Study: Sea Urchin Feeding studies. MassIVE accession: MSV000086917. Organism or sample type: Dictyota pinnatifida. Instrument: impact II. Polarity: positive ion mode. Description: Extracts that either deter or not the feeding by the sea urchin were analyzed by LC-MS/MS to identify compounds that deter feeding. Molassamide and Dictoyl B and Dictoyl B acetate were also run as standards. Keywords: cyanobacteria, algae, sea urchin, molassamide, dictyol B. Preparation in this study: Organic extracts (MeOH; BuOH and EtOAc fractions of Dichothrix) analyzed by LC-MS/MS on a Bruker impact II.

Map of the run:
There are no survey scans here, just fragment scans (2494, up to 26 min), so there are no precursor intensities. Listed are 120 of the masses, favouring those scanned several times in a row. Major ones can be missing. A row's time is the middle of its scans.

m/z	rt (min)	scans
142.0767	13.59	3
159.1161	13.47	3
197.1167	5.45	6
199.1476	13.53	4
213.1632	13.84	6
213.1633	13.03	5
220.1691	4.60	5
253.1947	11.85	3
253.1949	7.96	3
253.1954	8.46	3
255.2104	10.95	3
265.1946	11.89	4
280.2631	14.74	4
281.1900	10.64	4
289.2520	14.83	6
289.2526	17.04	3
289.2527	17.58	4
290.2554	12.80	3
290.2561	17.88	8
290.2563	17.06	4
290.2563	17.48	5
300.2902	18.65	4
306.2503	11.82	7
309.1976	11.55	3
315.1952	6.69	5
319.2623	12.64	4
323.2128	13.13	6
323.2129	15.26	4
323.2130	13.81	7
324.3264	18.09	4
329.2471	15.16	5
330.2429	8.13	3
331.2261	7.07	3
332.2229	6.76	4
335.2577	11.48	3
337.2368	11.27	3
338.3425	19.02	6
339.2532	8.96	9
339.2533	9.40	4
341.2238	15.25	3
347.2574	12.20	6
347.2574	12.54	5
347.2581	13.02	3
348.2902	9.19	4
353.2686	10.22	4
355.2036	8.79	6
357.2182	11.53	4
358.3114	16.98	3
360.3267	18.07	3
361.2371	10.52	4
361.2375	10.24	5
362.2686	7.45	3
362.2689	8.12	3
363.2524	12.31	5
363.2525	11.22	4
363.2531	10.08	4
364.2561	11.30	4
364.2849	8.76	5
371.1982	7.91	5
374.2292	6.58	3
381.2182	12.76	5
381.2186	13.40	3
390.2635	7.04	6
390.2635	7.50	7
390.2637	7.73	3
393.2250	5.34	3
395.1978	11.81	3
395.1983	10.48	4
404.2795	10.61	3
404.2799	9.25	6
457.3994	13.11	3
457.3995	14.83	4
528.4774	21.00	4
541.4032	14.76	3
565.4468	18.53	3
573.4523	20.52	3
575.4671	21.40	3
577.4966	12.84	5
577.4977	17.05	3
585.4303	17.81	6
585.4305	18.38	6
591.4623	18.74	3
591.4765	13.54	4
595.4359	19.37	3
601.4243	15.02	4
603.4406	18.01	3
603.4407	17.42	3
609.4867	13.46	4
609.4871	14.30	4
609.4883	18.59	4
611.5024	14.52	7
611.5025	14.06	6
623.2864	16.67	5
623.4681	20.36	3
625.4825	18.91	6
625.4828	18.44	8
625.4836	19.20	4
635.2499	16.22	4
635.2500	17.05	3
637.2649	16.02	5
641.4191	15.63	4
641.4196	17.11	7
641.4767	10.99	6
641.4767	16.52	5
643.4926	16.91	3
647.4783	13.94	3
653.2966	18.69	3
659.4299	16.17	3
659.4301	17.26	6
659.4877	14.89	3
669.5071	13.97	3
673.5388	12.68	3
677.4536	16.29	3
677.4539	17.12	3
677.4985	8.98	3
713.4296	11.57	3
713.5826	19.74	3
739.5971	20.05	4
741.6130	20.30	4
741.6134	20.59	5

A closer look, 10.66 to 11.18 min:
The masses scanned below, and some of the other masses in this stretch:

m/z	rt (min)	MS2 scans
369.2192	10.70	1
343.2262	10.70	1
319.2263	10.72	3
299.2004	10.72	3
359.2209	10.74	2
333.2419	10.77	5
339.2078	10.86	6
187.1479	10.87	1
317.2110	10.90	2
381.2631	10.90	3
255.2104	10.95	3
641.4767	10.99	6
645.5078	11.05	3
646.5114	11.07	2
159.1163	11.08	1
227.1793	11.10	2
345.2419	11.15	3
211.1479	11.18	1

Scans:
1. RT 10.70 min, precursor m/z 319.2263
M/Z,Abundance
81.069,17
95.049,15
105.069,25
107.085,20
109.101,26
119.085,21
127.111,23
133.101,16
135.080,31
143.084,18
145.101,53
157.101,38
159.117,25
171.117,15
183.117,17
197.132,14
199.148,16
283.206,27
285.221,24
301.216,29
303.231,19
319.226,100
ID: Composition C20H31O3+; not identified further.
Peak assignments: 81.069: C6H9+; 95.049: C6H7O+; 105.069: C8H9+; 107.085: C8H11+; 109.101: C8H13+; 119.085: C9H11+; 135.080: C9H11O+; 283.206: C20H27O+ (loss of 2 H2O); 301.216: C20H29O2+ (loss of H2O); 319.226: C20H31O3+ precursor

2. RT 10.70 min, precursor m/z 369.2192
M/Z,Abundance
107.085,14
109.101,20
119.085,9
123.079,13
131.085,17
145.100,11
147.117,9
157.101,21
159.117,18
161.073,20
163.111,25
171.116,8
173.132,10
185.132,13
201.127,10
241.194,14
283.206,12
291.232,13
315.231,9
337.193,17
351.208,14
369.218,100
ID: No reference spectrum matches. No formula scored well. Precursor loses H2O to 351.208, CH4O to 337.193. Low-mass fragments fit 163.111 C11H15O+, 119.085 C9H11+, 109.101 C8H13+, 107.085 C8H11+.

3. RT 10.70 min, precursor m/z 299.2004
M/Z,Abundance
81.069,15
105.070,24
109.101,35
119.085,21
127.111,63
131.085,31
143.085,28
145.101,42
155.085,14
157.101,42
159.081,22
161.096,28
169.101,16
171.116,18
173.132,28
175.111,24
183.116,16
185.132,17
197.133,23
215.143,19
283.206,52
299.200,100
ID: Composition C20H27O2+; not identified further.
Peak assignments: 81.069: C6H9+; 105.070: C8H9+; 109.101: C8H13+; 119.085: C9H11+; 155.085: C12H11+; 159.081: C11H11O+; 161.096: C11H13O+; 175.111: C12H15O+; 215.143: C15H19O+ (loss of C5H8O); 299.200: C20H27O2+ precursor

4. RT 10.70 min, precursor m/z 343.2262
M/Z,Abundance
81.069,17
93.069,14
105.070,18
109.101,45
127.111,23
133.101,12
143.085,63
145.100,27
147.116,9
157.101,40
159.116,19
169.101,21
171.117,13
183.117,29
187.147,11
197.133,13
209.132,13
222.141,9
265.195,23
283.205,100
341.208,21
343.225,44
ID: Composition C22H31O3+; not identified further.
Peak assignments: 81.069: C6H9+; 93.069: C7H9+; 105.070: C8H9+; 109.101: C8H13+; 209.132: C16H17+; 265.195: C20H25+ (loss of C2H6O3); 283.205: C20H27O+ (loss of C2H4O2); 343.225: C22H31O3+ precursor

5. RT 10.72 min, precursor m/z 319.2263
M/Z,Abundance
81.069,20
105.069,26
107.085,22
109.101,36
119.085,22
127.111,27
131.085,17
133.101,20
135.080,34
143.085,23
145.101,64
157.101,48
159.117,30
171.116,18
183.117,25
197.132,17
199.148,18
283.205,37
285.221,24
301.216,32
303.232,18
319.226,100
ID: Composition C20H31O3+; not identified further.
Peak assignments: 81.069: C6H9+; 105.069: C8H9+; 107.085: C8H11+; 109.101: C8H13+; 119.085: C9H11+; 135.080: C9H11O+; 283.205: C20H27O+ (loss of 2 H2O); 301.216: C20H29O2+ (loss of H2O); 319.226: C20H31O3+ precursor

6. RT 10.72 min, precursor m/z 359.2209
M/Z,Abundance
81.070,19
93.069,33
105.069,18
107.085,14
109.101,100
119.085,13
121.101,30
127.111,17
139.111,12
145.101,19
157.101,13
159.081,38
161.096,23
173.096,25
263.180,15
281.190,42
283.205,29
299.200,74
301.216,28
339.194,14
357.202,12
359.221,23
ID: Composition C22H31O4+; not identified further.
Peak assignments: 81.070: C6H9+; 93.069: C7H9+; 105.069: C8H9+; 107.085: C8H11+; 109.101: C8H13+; 119.085: C9H11+; 139.111: C9H15O+; 159.081: C11H11O+; 161.096: C11H13O+; 173.096: C12H13O+; 263.180: C20H23+; 281.190: C20H25O+ (loss of C2H6O3); 283.205: C20H27O+ (loss of C2H4O3); 299.200: C20H27O2+ (loss of C2H4O2); 301.216: C20H29O2+ (loss of C2H2O2); 359.221: C22H31O4+ precursor

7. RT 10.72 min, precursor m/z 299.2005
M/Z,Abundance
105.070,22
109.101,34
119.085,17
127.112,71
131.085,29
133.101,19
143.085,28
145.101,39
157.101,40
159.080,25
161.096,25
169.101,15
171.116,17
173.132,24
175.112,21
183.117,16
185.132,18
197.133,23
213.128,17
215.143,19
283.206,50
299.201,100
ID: Composition C20H27O2+; not identified further.
Peak assignments: 105.070: C8H9+; 109.101: C8H13+; 119.085: C9H11+; 159.080: C11H11O+; 161.096: C11H13O+; 175.112: C12H15O+; 213.128: C15H17O+ (loss of C5H10O); 215.143: C15H19O+ (loss of C5H8O); 299.201: C20H27O2+ precursor

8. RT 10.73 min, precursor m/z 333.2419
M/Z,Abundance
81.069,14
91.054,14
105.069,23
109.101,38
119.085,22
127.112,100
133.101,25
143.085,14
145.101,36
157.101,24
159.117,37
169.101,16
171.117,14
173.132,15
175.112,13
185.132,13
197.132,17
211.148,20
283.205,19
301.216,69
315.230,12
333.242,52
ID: Composition C21H33O3+; not identified further.
Peak assignments: 81.069: C6H9+; 91.054: C7H7+; 105.069: C8H9+; 109.101: C8H13+; 119.085: C9H11+; 175.112: C12H15O+; 283.205: C20H27O+; 301.216: C20H29O2+ (loss of CH4O); 315.230: C21H31O2+ (loss of H2O); 333.242: C21H33O3+ precursor

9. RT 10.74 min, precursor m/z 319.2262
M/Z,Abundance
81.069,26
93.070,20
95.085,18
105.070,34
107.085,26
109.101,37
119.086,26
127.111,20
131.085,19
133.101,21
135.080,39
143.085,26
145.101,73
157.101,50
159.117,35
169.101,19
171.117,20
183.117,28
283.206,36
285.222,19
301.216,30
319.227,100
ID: Composition C20H31O3+; not identified further.
Peak assignments: 81.069: C6H9+; 93.070: C7H9+; 95.085: C7H11+; 105.070: C8H9+; 107.085: C8H11+; 109.101: C8H13+; 119.086: C9H11+; 135.080: C9H11O+; 283.206: C20H27O+ (loss of 2 H2O); 301.216: C20H29O2+ (loss of H2O); 319.227: C20H31O3+ precursor

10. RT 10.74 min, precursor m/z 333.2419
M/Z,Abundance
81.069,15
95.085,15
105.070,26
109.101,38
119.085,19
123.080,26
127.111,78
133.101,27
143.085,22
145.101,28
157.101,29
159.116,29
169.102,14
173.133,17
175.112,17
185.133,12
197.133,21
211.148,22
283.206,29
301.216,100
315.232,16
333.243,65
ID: Composition C21H33O3+; not identified further.
Peak assignments: 81.069: C6H9+; 95.085: C7H11+; 105.070: C8H9+; 109.101: C8H13+; 119.085: C9H11+; 123.080: C8H11O+; 175.112: C12H15O+; 283.206: C20H27O+; 301.216: C20H29O2+ (loss of CH4O); 315.232: C21H31O2+ (loss of H2O); 333.243: C21H33O3+ precursor

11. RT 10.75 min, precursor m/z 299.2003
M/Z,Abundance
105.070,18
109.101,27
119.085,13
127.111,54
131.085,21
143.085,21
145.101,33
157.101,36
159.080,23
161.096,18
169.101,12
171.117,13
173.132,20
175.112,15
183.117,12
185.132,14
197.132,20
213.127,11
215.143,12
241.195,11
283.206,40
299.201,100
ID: Composition C20H27O2+; not identified further.
Peak assignments: 105.070: C8H9+; 109.101: C8H13+; 119.085: C9H11+; 159.080: C11H11O+; 161.096: C11H13O+; 175.112: C12H15O+; 213.127: C15H17O+ (loss of C5H10O); 215.143: C15H19O+ (loss of C5H8O); 241.195: C18H25+ (loss of C2H2O2); 299.201: C20H27O2+ precursor

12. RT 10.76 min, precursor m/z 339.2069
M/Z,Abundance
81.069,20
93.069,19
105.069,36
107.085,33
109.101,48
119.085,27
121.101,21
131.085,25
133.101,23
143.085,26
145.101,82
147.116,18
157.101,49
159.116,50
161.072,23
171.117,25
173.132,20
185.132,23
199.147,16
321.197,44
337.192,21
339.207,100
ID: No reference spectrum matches. Ranked ion formulas (unconfirmed): C19H32O3P+ 0.15. Low-mass fragments fit 119.085 C9H11+, 109.101 C8H13+, 107.085 C8H11+, 105.069 C8H9+, 93.069 C7H9+, 81.069 C6H9+.

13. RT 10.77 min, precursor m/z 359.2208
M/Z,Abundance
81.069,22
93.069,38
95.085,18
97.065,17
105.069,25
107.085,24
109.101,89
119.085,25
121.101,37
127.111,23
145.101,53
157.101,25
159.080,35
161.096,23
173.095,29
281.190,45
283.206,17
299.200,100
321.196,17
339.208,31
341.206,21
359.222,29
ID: Composition C22H31O4+; not identified further.
Peak assignments: 81.069: C6H9+; 93.069: C7H9+; 95.085: C7H11+; 97.065: C6H9O+; 105.069: C8H9+; 107.085: C8H11+; 109.101: C8H13+; 119.085: C9H11+; 159.080: C11H11O+; 161.096: C11H13O+; 173.095: C12H13O+; 281.190: C20H25O+ (loss of C2H6O3); 283.206: C20H27O+ (loss of C2H4O3); 299.200: C20H27O2+ (loss of C2H4O2); 359.222: C22H31O4+ precursor

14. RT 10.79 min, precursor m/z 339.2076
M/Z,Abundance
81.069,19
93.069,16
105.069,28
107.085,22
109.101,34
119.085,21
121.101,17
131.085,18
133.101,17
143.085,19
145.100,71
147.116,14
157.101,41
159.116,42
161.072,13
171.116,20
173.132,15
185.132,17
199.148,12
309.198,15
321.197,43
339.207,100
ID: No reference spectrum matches. Ranked ion formulas (unconfirmed): C20H32ClO2+ 0.48; C21H27N2O2+ 0.13. Precursor loses H2O to 321.197. Low-mass fragments fit 119.085 C9H11+, 109.101 C8H13+, 107.085 C8H11+, 105.069 C8H9+, 93.069 C7H9+, 81.069 C6H9+.

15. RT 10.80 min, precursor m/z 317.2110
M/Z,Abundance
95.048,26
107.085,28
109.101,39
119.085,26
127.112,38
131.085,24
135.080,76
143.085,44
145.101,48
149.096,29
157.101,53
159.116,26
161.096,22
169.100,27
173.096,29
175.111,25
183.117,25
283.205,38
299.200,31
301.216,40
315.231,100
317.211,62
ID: Composition C20H29O3+; not identified further.
Peak assignments: 95.048: C6H7O+; 107.085: C8H11+; 109.101: C8H13+; 119.085: C9H11+; 135.080: C9H11O+; 149.096: C10H13O+; 161.096: C11H13O+; 173.096: C12H13O+; 175.111: C12H15O+; 299.200: C20H27O2+ (loss of H2O); 317.211: C20H29O3+ precursor

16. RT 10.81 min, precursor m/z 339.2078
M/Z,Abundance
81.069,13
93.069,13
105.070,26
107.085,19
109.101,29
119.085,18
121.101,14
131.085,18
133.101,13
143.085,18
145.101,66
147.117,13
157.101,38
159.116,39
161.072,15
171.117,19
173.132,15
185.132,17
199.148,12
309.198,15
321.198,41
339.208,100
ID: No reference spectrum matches. Ranked ion formulas (unconfirmed): C20H32ClO2+ 0.49. Precursor loses H2O to 321.198, CH2O to 309.198. Low-mass fragments fit 119.085 C9H11+, 109.101 C8H13+, 107.085 C8H11+, 105.070 C8H9+, 93.069 C7H9+, 81.069 C6H9+.

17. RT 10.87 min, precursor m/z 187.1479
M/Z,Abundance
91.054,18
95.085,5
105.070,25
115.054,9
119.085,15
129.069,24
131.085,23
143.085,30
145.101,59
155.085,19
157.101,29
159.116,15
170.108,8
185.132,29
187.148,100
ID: Composition C14H19+; not identified further.
Peak assignments: 91.054: C7H7+ (loss of C7H12); 95.085: C7H11+ (loss of C7H8); 105.070: C8H9+ (loss of C6H10); 115.054: C9H7+ (loss of C5H12); 119.085: C9H11+ (loss of C5H8); 129.069: C10H9+ (loss of C4H10)

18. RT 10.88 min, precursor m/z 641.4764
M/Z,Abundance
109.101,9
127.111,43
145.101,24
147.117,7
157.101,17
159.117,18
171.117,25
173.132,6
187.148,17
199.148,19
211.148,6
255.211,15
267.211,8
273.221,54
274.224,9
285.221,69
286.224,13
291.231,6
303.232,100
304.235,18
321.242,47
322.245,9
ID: Composition C40H65O6+; not identified further.
Peak assignments: 109.101: C8H13+; 255.211: C19H27+; 267.211: C20H27+; 273.221: C19H29O+; 285.221: C20H29O+; 291.231: C19H31O2+; 303.232: C20H31O2+; 321.242: C20H33O3+

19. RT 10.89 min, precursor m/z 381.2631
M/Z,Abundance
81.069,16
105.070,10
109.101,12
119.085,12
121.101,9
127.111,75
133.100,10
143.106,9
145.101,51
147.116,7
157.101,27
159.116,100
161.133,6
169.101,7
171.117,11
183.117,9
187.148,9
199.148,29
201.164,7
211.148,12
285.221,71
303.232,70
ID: Likely formula C22H36O5 ([M+H]+, ion C22H37O5+).
Chance of each structure for C22H36O5 [M+H]+: 0.06 C=C1C(OC(C)=O)CC(C(C)CCC(O)C(C)(C)O)C(O)C2C(C)=CCC12 (in silico); 0.04 C=C1CCC(C(C)CCC(O)C(C)(C)O)C(OC(C)=O)C2C1C=CC2(C)O; 0.90 other
Peak assignments: 81.069: C6H9+; 105.070: C8H9+; 109.101: C8H13+; 119.085: C9H11+; 143.106: C8H15O2+; 161.133: C12H17+; 201.164: C15H21+; 285.221: C20H29O+; 303.232: C20H31O2+ (loss of C2H6O3)

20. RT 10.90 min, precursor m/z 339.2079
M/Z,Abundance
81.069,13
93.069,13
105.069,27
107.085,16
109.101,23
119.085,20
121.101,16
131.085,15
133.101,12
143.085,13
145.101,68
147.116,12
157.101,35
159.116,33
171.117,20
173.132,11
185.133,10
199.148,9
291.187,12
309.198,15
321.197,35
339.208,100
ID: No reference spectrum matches. Ranked ion formulas (unconfirmed): C20H32ClO2+ 0.49. Precursor loses H2O to 321.197, CH2O to 309.198. Low-mass fragments fit 119.085 C9H11+, 109.101 C8H13+, 107.085 C8H11+, 105.069 C8H9+, 93.069 C7H9+, 81.069 C6H9+.

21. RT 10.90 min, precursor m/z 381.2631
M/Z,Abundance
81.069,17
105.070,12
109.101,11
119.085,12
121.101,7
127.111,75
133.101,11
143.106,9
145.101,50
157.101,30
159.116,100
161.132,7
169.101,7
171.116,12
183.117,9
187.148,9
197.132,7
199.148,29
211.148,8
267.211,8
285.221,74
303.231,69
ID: Likely formula C22H36O5 ([M+H]+, ion C22H37O5+).
Chance of each structure for C22H36O5 [M+H]+: 0.06 C=C1C(OC(C)=O)CC(C(C)CCC(O)C(C)(C)O)C(O)C2C(C)=CCC12 (in silico); 0.04 C=C1CCC(C(C)CCC(O)C(C)(C)O)C(OC(C)=O)C2C1C=CC2(C)O; 0.90 other
Peak assignments: 81.069: C6H9+; 105.070: C8H9+; 109.101: C8H13+; 119.085: C9H11+; 143.106: C8H15O2+; 161.132: C12H17+; 267.211: C20H27+; 285.221: C20H29O+; 303.231: C20H31O2+ (loss of C2H6O3)

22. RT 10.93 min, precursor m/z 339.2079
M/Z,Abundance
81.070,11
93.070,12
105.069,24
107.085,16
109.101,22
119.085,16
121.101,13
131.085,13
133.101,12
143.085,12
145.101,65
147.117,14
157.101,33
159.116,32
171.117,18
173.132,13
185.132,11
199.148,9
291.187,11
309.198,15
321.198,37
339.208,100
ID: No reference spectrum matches. Ranked ion formulas (unconfirmed): C20H32ClO2+ 0.49. Precursor loses H2O to 321.198, CH2O to 309.198. Low-mass fragments fit 119.085 C9H11+, 109.101 C8H13+, 107.085 C8H11+, 105.069 C8H9+, 93.070 C7H9+, 81.070 C6H9+.

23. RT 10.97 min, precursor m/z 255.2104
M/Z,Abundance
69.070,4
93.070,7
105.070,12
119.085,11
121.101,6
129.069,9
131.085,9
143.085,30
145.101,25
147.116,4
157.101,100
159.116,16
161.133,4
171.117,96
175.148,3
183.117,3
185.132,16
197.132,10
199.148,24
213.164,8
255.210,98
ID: Composition C19H27+; not identified further.
Peak assignments: 93.070: C7H9+; 105.070: C8H9+; 119.085: C9H11+; 129.069: C10H9+; 161.133: C12H17+ (loss of C7H10); 213.164: C16H21+ (loss of C3H6); 255.210: C19H27+ precursor

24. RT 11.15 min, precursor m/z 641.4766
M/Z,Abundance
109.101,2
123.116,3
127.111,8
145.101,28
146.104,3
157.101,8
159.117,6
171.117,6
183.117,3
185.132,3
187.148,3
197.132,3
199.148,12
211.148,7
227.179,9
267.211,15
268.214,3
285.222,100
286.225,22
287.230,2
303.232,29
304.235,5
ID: Composition C40H65O6+; not identified further.
Peak assignments: 227.179: C17H23+; 267.211: C20H27+; 285.222: C20H29O+; 303.232: C20H31O2+

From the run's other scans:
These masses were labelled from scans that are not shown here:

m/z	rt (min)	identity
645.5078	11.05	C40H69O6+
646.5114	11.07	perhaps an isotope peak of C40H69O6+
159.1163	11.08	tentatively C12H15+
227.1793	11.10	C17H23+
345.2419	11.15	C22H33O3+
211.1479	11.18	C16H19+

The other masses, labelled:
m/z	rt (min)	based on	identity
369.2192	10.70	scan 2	unlabelled
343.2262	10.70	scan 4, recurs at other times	C22H31O3+ (perhaps background, or a peak's tail)
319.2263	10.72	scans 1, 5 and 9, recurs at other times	C20H31O3+ (perhaps background, or a peak's tail)
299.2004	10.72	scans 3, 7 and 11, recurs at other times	C20H27O2+ (perhaps background, or a peak's tail)
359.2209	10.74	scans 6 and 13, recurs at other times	C22H31O4+ (perhaps background, or a peak's tail)
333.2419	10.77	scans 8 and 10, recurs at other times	C21H33O3+ (perhaps background, or a peak's tail)
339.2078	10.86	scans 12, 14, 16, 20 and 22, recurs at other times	unlabelled (perhaps background, or a peak's tail)
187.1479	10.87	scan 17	C14H19+
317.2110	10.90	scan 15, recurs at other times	C20H29O3+ (perhaps background, or a peak's tail)
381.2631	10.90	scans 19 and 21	probably C22H36O5 [M+H]+
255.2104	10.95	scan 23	C19H27+
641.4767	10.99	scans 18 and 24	C40H65O6+